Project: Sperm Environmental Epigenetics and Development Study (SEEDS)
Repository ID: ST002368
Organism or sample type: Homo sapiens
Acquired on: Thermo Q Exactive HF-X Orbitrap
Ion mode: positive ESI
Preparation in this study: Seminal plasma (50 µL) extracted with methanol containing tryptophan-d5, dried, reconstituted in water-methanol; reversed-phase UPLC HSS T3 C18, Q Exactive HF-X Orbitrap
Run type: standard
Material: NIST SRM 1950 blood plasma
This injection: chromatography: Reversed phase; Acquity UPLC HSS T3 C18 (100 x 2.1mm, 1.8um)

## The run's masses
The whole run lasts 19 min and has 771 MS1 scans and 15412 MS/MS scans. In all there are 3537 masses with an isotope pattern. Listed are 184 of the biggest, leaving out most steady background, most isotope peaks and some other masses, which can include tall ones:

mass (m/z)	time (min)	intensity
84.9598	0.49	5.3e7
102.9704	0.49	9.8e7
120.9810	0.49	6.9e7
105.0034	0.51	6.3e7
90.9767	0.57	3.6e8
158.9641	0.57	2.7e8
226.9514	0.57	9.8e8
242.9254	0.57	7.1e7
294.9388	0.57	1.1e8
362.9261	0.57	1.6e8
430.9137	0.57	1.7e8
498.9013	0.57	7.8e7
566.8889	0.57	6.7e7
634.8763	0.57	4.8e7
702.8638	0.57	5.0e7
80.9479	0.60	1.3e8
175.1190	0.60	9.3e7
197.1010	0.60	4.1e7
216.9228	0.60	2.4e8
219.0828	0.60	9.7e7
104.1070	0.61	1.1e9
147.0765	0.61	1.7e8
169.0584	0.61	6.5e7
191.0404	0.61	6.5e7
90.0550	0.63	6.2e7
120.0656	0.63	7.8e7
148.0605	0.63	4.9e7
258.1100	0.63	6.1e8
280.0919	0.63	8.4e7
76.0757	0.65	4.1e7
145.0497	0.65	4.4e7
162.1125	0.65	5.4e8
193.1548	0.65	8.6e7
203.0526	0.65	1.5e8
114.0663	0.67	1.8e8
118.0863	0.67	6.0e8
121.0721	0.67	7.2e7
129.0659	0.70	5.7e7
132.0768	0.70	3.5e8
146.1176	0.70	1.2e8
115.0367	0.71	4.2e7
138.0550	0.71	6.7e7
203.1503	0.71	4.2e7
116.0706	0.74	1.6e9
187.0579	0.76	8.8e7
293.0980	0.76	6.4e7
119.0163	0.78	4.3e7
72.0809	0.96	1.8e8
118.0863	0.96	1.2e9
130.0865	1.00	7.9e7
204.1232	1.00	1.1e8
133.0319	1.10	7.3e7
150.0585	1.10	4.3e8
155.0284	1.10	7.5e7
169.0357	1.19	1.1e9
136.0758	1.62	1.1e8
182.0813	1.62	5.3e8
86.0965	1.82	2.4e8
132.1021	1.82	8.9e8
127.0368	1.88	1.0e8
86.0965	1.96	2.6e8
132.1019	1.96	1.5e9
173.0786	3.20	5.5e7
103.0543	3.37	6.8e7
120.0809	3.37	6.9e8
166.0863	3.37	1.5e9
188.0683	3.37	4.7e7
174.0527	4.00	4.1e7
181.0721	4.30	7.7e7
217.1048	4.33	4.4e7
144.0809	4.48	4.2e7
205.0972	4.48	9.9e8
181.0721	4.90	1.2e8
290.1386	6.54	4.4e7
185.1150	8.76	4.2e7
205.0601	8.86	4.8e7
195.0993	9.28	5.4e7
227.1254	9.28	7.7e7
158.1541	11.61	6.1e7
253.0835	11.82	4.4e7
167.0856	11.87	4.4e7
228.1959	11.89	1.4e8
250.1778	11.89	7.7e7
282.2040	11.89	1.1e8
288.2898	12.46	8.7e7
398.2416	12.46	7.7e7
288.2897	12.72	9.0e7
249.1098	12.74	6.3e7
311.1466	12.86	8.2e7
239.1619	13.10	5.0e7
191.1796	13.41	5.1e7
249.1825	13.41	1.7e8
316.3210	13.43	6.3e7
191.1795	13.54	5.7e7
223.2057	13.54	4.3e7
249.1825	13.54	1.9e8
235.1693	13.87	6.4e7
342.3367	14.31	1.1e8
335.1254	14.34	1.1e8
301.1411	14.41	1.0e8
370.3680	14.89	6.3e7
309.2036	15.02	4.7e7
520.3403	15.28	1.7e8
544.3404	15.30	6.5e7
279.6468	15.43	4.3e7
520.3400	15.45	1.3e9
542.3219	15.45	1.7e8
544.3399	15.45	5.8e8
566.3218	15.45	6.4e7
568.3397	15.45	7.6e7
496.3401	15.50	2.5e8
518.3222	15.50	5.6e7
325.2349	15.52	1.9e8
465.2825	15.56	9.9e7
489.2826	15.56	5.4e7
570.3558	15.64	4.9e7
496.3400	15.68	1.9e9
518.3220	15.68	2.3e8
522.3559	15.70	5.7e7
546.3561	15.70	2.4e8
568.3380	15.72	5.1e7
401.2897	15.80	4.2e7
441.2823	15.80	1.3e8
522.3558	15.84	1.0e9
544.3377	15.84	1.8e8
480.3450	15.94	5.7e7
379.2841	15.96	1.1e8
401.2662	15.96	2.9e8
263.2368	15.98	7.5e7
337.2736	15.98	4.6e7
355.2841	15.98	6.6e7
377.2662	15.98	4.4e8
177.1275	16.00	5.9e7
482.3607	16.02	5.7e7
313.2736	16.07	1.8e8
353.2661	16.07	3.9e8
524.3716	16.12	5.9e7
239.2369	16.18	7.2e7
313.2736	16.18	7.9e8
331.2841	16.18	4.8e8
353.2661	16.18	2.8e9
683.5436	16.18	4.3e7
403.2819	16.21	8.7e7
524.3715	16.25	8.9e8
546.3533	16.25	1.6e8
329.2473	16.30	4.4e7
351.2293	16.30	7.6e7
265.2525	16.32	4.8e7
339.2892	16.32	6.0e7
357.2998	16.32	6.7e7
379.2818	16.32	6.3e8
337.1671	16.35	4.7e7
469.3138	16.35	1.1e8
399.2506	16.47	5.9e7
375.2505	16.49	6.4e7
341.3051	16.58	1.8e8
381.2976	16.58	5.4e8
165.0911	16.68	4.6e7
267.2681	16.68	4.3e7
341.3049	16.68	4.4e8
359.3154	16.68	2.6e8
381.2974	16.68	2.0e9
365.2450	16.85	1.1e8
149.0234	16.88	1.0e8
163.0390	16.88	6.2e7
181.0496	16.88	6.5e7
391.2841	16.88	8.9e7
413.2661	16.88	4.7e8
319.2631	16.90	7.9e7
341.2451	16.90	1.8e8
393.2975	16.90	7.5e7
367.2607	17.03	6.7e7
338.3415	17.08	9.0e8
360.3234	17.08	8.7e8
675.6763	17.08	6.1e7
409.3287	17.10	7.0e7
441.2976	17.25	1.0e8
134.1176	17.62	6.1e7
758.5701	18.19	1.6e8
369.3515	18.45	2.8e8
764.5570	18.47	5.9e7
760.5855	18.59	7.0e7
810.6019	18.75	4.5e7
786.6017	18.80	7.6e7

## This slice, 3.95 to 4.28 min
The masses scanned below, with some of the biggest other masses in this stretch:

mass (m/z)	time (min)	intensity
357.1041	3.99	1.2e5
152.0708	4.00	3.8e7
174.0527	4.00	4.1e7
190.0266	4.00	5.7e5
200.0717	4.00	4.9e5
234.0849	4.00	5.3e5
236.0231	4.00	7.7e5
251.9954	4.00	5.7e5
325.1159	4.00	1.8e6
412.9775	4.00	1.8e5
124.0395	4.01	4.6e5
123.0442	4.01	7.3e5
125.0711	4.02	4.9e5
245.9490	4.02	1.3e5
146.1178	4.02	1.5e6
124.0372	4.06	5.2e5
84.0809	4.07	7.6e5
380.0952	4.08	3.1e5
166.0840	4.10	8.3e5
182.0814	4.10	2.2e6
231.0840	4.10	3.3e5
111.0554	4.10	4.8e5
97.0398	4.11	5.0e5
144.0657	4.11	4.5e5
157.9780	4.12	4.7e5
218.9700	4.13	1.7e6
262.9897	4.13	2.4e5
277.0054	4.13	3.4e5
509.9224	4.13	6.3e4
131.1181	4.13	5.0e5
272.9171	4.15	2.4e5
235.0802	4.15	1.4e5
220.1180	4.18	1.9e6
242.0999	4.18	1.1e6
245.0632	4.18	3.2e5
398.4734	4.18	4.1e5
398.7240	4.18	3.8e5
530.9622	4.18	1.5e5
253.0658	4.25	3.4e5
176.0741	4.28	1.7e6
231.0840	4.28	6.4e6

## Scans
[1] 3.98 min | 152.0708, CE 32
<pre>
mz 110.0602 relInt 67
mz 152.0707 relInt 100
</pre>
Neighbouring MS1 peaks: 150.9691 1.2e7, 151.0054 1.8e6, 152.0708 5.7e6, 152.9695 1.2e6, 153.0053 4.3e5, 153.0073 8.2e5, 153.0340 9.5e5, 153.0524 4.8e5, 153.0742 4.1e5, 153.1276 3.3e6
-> Ion formula C8H10NO2+; adduct and structure open. Confidence 1.00.
Peak formulas, by exact mass: 152.0707 = C8H10NO2+ precursor; 110.0602 = C6H8NO+ (C2H2O lost)

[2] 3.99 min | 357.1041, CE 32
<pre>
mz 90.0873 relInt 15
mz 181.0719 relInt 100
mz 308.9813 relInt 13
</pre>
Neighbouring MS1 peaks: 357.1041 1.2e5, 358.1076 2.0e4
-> Best ion formula, uncertain: C13H17N4O8+. Confidence 0.54.
Peak formulas, by exact mass: 181.0719 = C7H9N4O2+

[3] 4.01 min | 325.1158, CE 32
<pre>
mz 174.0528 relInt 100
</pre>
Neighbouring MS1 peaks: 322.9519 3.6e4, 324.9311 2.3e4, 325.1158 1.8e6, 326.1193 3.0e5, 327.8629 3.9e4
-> Appears at about the same time as scan 1, and together they fit one molecule, C8H9NO2, as [M+H]+ there and [2M+Na]+ here. [2M+Na]+ of C8H9NO2, probably Acetaminophen, CC(=O)Nc1ccc(O)cc1. This ion alone may not settle the call. Confidence 0.84.
Peak formulas, by exact mass: 174.0528 = C8H9NNaO2+

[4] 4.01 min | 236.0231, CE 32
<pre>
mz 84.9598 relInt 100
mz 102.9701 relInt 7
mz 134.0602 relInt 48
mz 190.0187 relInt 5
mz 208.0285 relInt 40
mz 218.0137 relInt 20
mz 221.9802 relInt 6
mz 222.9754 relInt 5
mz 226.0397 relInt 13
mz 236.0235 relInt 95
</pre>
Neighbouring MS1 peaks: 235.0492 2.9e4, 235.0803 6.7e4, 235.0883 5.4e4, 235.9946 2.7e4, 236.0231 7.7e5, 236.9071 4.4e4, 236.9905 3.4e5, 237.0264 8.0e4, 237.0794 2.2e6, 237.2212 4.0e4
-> Precursor loses H2O to 218.0137, CO to 208.0285.

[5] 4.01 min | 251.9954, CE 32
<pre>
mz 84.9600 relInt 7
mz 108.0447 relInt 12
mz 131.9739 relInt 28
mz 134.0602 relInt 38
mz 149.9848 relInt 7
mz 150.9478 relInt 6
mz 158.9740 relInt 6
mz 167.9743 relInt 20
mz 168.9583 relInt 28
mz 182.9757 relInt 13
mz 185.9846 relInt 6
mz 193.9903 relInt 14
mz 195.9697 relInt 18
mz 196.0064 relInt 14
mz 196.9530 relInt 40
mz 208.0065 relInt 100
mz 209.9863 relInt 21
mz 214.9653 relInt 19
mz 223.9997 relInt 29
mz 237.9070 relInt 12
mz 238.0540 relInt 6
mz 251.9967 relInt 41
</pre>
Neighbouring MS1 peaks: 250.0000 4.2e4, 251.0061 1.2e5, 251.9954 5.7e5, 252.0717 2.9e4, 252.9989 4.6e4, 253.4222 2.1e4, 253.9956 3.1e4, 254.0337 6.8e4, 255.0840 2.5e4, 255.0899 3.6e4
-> Precursor loses CO to 223.9997, CO2 to 208.0065.

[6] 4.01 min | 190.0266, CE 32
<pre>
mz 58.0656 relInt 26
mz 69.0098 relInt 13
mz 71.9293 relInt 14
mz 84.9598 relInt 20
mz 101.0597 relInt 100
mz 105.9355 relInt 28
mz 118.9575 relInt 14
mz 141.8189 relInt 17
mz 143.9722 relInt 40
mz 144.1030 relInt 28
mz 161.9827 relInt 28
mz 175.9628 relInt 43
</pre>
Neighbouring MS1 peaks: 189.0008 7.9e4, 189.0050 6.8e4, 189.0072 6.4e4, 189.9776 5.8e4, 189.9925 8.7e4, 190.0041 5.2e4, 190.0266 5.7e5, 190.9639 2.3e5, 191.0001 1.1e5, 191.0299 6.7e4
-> Elutes with scan 3, and together they fit one molecule, C8H9NO2, as [2M+Na]+ there and [M+K]+ here. From this scan alone: Reads as inorganic or metal-containing ion. Confidence 0.80.

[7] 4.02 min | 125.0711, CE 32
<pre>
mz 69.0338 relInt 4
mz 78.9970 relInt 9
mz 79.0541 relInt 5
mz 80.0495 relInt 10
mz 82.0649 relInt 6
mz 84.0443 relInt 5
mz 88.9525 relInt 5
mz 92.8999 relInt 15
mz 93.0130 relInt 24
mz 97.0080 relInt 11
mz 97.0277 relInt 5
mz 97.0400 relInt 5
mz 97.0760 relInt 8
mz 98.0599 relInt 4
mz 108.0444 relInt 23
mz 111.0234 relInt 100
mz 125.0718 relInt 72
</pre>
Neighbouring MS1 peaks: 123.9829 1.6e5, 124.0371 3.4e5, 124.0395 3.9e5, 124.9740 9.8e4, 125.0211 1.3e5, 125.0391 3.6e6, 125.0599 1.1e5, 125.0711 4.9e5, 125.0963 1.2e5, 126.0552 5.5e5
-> Best ion formula, uncertain: C6H9N2O+. This spectrum alone may not be enough to confirm it. The spectrum may be mixed.

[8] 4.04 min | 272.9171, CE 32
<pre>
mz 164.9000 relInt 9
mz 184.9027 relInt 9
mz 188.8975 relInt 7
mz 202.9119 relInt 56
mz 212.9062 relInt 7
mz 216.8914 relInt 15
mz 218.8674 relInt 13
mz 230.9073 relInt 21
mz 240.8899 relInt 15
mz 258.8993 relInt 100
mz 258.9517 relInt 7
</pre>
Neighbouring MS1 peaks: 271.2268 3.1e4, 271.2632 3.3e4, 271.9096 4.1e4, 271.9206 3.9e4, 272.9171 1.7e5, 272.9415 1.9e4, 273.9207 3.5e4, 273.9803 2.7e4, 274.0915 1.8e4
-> Reads as inorganic or metal-containing ion. Confidence 0.80.

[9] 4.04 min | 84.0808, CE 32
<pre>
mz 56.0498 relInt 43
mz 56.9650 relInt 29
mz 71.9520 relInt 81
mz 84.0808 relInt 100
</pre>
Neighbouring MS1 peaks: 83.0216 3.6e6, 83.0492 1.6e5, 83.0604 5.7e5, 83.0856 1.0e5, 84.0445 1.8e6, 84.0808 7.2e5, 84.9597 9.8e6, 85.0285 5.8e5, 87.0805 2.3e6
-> Ion formula C5H10N+; adduct and structure open. The spectrum may be mixed.

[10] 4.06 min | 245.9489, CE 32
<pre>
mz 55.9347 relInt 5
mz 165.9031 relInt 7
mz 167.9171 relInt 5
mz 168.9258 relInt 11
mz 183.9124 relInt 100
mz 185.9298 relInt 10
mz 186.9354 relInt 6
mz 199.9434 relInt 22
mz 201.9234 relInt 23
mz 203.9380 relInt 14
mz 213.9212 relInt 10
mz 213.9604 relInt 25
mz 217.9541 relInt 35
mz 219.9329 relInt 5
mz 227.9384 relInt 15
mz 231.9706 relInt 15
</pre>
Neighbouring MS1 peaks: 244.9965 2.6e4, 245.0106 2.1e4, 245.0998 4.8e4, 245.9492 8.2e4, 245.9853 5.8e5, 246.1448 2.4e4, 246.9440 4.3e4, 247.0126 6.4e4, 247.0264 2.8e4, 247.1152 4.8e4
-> Reads as inorganic or metal-containing ion. Confidence 0.80. The spectrum may be mixed.

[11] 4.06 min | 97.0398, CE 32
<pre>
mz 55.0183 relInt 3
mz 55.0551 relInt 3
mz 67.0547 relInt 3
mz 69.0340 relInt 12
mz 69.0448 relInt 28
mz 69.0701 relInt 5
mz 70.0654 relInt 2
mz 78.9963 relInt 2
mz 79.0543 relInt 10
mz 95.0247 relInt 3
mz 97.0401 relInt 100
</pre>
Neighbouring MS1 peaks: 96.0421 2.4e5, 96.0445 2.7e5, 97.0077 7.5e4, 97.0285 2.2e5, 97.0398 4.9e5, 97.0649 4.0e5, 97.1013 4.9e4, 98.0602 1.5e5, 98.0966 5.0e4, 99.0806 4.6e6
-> Ion C4H5N2O+, likely [M+H]+ of C4H4N2O; structure open. The spectrum may be mixed.

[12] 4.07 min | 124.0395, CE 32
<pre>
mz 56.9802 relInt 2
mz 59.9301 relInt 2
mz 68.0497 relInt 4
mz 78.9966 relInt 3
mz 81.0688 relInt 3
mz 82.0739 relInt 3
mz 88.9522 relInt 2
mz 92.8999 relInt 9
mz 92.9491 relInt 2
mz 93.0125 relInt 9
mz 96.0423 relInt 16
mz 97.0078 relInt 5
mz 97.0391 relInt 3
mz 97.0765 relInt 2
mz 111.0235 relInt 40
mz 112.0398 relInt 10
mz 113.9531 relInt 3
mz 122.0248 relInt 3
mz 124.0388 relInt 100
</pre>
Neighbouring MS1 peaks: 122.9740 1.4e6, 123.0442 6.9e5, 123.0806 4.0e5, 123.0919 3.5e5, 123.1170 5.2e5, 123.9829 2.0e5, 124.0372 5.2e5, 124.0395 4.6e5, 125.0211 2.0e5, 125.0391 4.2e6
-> Best ion formula, uncertain: C6H6NO2+. This spectrum alone may not be enough to confirm it. The spectrum may be mixed.

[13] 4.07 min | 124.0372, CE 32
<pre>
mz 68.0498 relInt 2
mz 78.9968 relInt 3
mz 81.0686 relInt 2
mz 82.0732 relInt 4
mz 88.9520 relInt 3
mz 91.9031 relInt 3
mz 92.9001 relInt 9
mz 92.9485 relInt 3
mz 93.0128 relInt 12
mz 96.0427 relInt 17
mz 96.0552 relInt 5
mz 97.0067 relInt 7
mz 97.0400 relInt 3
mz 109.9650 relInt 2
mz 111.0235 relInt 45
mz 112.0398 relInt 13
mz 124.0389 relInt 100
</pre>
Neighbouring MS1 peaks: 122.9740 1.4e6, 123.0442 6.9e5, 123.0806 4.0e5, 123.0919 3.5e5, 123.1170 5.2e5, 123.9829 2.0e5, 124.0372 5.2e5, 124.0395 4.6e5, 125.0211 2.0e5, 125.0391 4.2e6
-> Precursor loses CO to 96.0427. Small ions: 68.0498 C4H6N+. The spectrum may be mixed.

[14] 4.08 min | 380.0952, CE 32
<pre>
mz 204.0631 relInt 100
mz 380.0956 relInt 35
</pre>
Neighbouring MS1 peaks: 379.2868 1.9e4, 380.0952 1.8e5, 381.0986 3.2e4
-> Best ion formula, uncertain: C15H19NNaO9+. A better scan would help confirm this. Confidence 0.81.
Peak formulas, by exact mass: 380.0956 = C15H19NNaO9+ precursor; 204.0631 = C9H11NNaO3+
Structure candidates for C15H19NO9 [M+Na]+, most likely first: COc1cc(NC(C)=O)ccc1OC1OC(C(=O)O)C(O)C(O)C1O (0.08); 2-methoxyacetaminophen glucuronide, COc1cc(OC2OC(C(=O)O)C(O)C(O)C2O)ccc1NC(C)=O (0.03); CC(=O)Nc1cc(O)c(C)cc1OC1OC(C(=O)O)C(O)C(O)C1O (0.03); not listed (0.86)

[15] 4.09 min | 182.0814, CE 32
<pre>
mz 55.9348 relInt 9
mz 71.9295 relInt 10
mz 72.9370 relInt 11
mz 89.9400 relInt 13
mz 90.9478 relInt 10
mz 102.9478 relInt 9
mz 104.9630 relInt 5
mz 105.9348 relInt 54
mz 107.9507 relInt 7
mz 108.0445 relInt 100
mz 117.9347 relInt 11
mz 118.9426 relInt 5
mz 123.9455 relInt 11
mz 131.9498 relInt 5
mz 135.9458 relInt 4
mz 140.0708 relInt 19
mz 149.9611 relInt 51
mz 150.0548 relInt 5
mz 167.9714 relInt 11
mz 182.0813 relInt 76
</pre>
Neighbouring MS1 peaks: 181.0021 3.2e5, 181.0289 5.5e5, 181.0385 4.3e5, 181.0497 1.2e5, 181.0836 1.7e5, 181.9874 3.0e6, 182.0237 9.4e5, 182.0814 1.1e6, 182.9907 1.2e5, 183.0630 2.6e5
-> [M+H]+ of C9H11NO3; a weak lead is N-(4-hydroxy-3-methoxyphenyl)acetamide, COc1cc(NC(C)=O)ccc1O or something close to it. The spectrum may be mixed.

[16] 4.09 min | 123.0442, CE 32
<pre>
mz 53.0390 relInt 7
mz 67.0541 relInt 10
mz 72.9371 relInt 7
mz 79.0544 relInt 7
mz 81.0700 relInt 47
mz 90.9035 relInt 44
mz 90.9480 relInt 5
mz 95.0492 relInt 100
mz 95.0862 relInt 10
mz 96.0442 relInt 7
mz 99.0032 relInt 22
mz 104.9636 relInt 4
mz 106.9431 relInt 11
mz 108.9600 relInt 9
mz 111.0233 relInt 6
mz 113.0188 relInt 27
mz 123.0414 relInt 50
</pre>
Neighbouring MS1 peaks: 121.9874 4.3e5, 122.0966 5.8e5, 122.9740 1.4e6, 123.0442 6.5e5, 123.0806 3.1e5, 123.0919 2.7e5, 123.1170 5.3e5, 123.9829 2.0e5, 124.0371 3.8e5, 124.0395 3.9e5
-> Precursor loses CO to 95.0492. Small ions: 95.0492 C6H7O+, 79.0544 C6H7+, 67.0541 C5H7+, 53.0390 C4H5+. The spectrum may be mixed.

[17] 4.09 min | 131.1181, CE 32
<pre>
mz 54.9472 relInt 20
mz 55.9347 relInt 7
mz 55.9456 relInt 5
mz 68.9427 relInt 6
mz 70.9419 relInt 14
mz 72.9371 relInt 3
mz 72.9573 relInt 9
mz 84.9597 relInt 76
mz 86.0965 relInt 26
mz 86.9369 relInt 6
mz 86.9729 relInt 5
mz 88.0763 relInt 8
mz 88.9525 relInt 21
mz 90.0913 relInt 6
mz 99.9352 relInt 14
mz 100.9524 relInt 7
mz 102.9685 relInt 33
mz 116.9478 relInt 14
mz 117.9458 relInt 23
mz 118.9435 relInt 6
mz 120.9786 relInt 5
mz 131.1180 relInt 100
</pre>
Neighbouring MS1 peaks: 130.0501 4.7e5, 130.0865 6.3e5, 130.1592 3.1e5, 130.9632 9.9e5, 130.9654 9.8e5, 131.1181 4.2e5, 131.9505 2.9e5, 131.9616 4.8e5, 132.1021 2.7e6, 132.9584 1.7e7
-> Reads as inorganic or metal-containing ion. Confidence 0.80. The spectrum may be mixed.

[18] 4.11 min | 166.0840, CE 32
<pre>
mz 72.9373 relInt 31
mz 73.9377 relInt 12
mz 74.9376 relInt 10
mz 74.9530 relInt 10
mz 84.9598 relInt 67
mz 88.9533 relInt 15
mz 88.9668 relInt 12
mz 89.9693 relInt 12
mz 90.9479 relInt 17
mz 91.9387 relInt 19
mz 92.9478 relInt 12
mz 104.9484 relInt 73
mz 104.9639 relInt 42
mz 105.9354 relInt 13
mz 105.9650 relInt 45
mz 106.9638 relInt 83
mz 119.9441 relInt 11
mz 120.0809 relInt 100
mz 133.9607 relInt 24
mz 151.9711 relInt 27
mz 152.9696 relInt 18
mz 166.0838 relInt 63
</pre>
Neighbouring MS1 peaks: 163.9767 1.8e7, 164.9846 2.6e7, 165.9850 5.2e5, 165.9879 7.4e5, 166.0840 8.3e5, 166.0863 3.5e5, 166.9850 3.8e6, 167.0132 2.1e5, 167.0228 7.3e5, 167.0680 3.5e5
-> Ion formula C7H13NNaO2+; adduct and structure open. This ion alone may not settle the call. Much of the strong signal is not assigned to this ion. The spectrum may be mixed.

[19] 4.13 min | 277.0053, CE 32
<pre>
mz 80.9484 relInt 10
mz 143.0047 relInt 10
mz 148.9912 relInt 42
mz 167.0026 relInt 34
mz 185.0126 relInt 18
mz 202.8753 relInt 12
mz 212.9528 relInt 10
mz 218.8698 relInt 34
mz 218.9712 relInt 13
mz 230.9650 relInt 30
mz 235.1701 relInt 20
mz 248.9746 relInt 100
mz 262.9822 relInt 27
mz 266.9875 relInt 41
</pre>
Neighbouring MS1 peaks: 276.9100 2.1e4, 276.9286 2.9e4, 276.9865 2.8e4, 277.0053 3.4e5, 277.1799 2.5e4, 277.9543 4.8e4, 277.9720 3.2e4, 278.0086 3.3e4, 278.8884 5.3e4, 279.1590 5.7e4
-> Reads as inorganic or metal-containing ion. Confidence 0.80.

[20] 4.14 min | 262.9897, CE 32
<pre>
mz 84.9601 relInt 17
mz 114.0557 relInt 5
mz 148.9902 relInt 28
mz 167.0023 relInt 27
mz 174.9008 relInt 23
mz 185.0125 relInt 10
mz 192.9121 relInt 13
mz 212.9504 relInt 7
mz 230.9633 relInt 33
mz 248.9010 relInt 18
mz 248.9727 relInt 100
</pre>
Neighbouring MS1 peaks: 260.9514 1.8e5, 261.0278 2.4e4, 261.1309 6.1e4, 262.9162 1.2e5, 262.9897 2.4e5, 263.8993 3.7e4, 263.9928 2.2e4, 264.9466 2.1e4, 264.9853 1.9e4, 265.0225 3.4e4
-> Reads as inorganic or metal-containing ion. Confidence 0.80.

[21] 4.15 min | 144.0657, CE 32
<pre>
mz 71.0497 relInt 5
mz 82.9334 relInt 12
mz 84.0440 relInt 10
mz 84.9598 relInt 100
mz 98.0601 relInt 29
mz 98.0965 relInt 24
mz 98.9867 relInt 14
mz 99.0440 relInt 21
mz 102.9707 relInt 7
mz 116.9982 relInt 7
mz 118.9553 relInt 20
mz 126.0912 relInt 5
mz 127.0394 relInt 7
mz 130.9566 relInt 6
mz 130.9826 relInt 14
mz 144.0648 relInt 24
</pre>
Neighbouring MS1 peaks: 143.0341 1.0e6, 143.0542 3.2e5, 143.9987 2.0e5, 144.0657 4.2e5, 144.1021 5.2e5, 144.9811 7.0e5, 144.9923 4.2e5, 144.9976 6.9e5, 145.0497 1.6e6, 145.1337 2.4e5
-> Best ion formula, uncertain: C6H10NO3+. This ion alone may not settle the call. Much of the strong signal is not assigned to this ion. The spectrum may be mixed.

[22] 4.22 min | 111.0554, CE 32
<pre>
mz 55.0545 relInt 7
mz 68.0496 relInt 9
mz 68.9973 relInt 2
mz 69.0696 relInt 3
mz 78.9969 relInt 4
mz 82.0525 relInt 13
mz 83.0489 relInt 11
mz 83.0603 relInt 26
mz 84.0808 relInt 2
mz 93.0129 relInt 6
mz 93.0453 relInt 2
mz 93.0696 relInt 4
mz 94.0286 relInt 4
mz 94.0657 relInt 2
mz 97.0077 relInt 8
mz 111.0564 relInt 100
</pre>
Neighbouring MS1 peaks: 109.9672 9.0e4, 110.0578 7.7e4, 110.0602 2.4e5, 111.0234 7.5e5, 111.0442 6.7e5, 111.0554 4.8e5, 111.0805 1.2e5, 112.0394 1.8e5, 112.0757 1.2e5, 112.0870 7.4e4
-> Ion C5H7N2O+, likely [M+H]+ of C5H6N2O; structure open. Confidence 0.80. The spectrum may be mixed.
Peak formulas, by exact mass: 111.0564 = C5H7N2O+ precursor; 94.0286 = C5H4NO+ (NH3 lost); 93.0453 = C5H5N2+ (H2O lost); 83.0603 = C4H7N2+ (CO lost); 68.0496 = C4H6N+ (HNCO lost); 55.0545 = C4H7+ (CN2O lost)
Structure candidates for C5H6N2O [M+H]+, most likely first: Imidazole-4-acetaldehyde, O=CCc1c[nH]cn1 (0.25); not listed (0.75)

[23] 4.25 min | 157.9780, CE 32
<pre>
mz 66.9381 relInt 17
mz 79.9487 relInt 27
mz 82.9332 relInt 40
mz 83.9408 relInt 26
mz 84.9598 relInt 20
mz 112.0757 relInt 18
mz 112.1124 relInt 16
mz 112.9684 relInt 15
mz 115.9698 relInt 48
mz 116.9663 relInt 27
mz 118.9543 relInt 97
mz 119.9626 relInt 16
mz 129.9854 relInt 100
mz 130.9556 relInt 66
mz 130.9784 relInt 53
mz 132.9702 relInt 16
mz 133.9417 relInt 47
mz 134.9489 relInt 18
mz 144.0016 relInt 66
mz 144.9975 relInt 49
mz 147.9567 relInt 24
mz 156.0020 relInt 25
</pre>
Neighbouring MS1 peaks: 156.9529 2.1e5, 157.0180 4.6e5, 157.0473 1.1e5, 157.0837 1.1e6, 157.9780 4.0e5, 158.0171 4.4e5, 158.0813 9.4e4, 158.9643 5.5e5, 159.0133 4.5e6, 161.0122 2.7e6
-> Reads as inorganic or metal-containing ion. Confidence 0.80. The spectrum may be mixed.

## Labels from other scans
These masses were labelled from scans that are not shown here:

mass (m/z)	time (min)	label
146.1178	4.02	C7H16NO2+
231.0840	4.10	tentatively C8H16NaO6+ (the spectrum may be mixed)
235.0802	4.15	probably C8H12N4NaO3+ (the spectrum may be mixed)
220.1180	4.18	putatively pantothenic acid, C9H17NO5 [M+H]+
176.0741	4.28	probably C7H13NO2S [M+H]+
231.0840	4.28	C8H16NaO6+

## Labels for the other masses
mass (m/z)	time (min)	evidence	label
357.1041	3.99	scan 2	tentatively C13H17N4O8+
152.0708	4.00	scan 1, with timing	probably [M+H]+ of the molecule that gives 325.1159 (likely Acetaminophen)
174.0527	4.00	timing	probably [M+Na]+ of the molecule that gives 325.1159 (likely Acetaminophen)
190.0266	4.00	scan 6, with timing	probably [M+K]+ of the molecule that gives 325.1159 (likely Acetaminophen)
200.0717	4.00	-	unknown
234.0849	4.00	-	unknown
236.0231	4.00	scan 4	unknown
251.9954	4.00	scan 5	unknown
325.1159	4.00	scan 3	likely Acetaminophen, C8H9NO2 [2M+Na]+
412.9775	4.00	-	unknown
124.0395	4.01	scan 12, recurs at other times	tentatively C6H6NO2+ (the spectrum may be mixed) (perhaps background, or a peak's tail)
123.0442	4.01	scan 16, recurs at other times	unknown (perhaps background, or a peak's tail)
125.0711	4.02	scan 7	tentatively C6H9N2O+ (the spectrum may be mixed)
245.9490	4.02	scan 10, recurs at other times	probably an inorganic or metal-containing ion (perhaps background, or a peak's tail)
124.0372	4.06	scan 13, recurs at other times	unknown (perhaps background, or a peak's tail)
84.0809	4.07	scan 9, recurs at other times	probably C5H10N+ (the spectrum may be mixed) (perhaps background, or a peak's tail)
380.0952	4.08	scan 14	tentatively C15H19NNaO9+
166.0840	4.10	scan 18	probably C7H13NNaO2+ (the spectrum may be mixed)
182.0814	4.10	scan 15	tentatively N-(4-hydroxy-3-methoxyphenyl)acetamide or an isomer, C9H11NO3 [M+H]+ (the spectrum may be mixed)
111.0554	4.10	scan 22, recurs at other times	probably C5H6N2O [M+H]+ (the spectrum may be mixed) (perhaps background, or a peak's tail)
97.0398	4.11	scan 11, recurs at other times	probably C4H4N2O [M+H]+ (the spectrum may be mixed) (perhaps background, or a peak's tail)
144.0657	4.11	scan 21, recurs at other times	tentatively C6H10NO3+ (the spectrum may be mixed) (perhaps background, or a peak's tail)
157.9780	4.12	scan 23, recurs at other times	probably an inorganic or metal-containing ion (perhaps background, or a peak's tail)
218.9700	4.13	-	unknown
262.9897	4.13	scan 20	probably an inorganic or metal-containing ion
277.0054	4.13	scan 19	probably an inorganic or metal-containing ion
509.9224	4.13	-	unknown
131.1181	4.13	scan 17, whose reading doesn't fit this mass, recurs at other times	unknown (perhaps background, or a peak's tail)
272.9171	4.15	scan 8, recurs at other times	probably an inorganic or metal-containing ion (perhaps background, or a peak's tail)
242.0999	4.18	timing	probably [M+Na]+ of the molecule that gives 220.1180 (putatively pantothenic acid)
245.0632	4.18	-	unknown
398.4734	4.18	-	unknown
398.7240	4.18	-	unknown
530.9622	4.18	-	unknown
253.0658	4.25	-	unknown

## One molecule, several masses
- At 4.00 min, 4 masses probably come from one molecule, likely Acetaminophen (C8H9NO2): 325.1159 [2M+Na]+, 152.0708 [M+H]+, 174.0527 [M+Na]+ and 190.0266 [M+K]+.
- At 4.18 min, 2 masses probably come from one molecule, putatively pantothenic acid (C9H17NO5): 220.1180 [M+H]+ and 242.0999 [M+Na]+.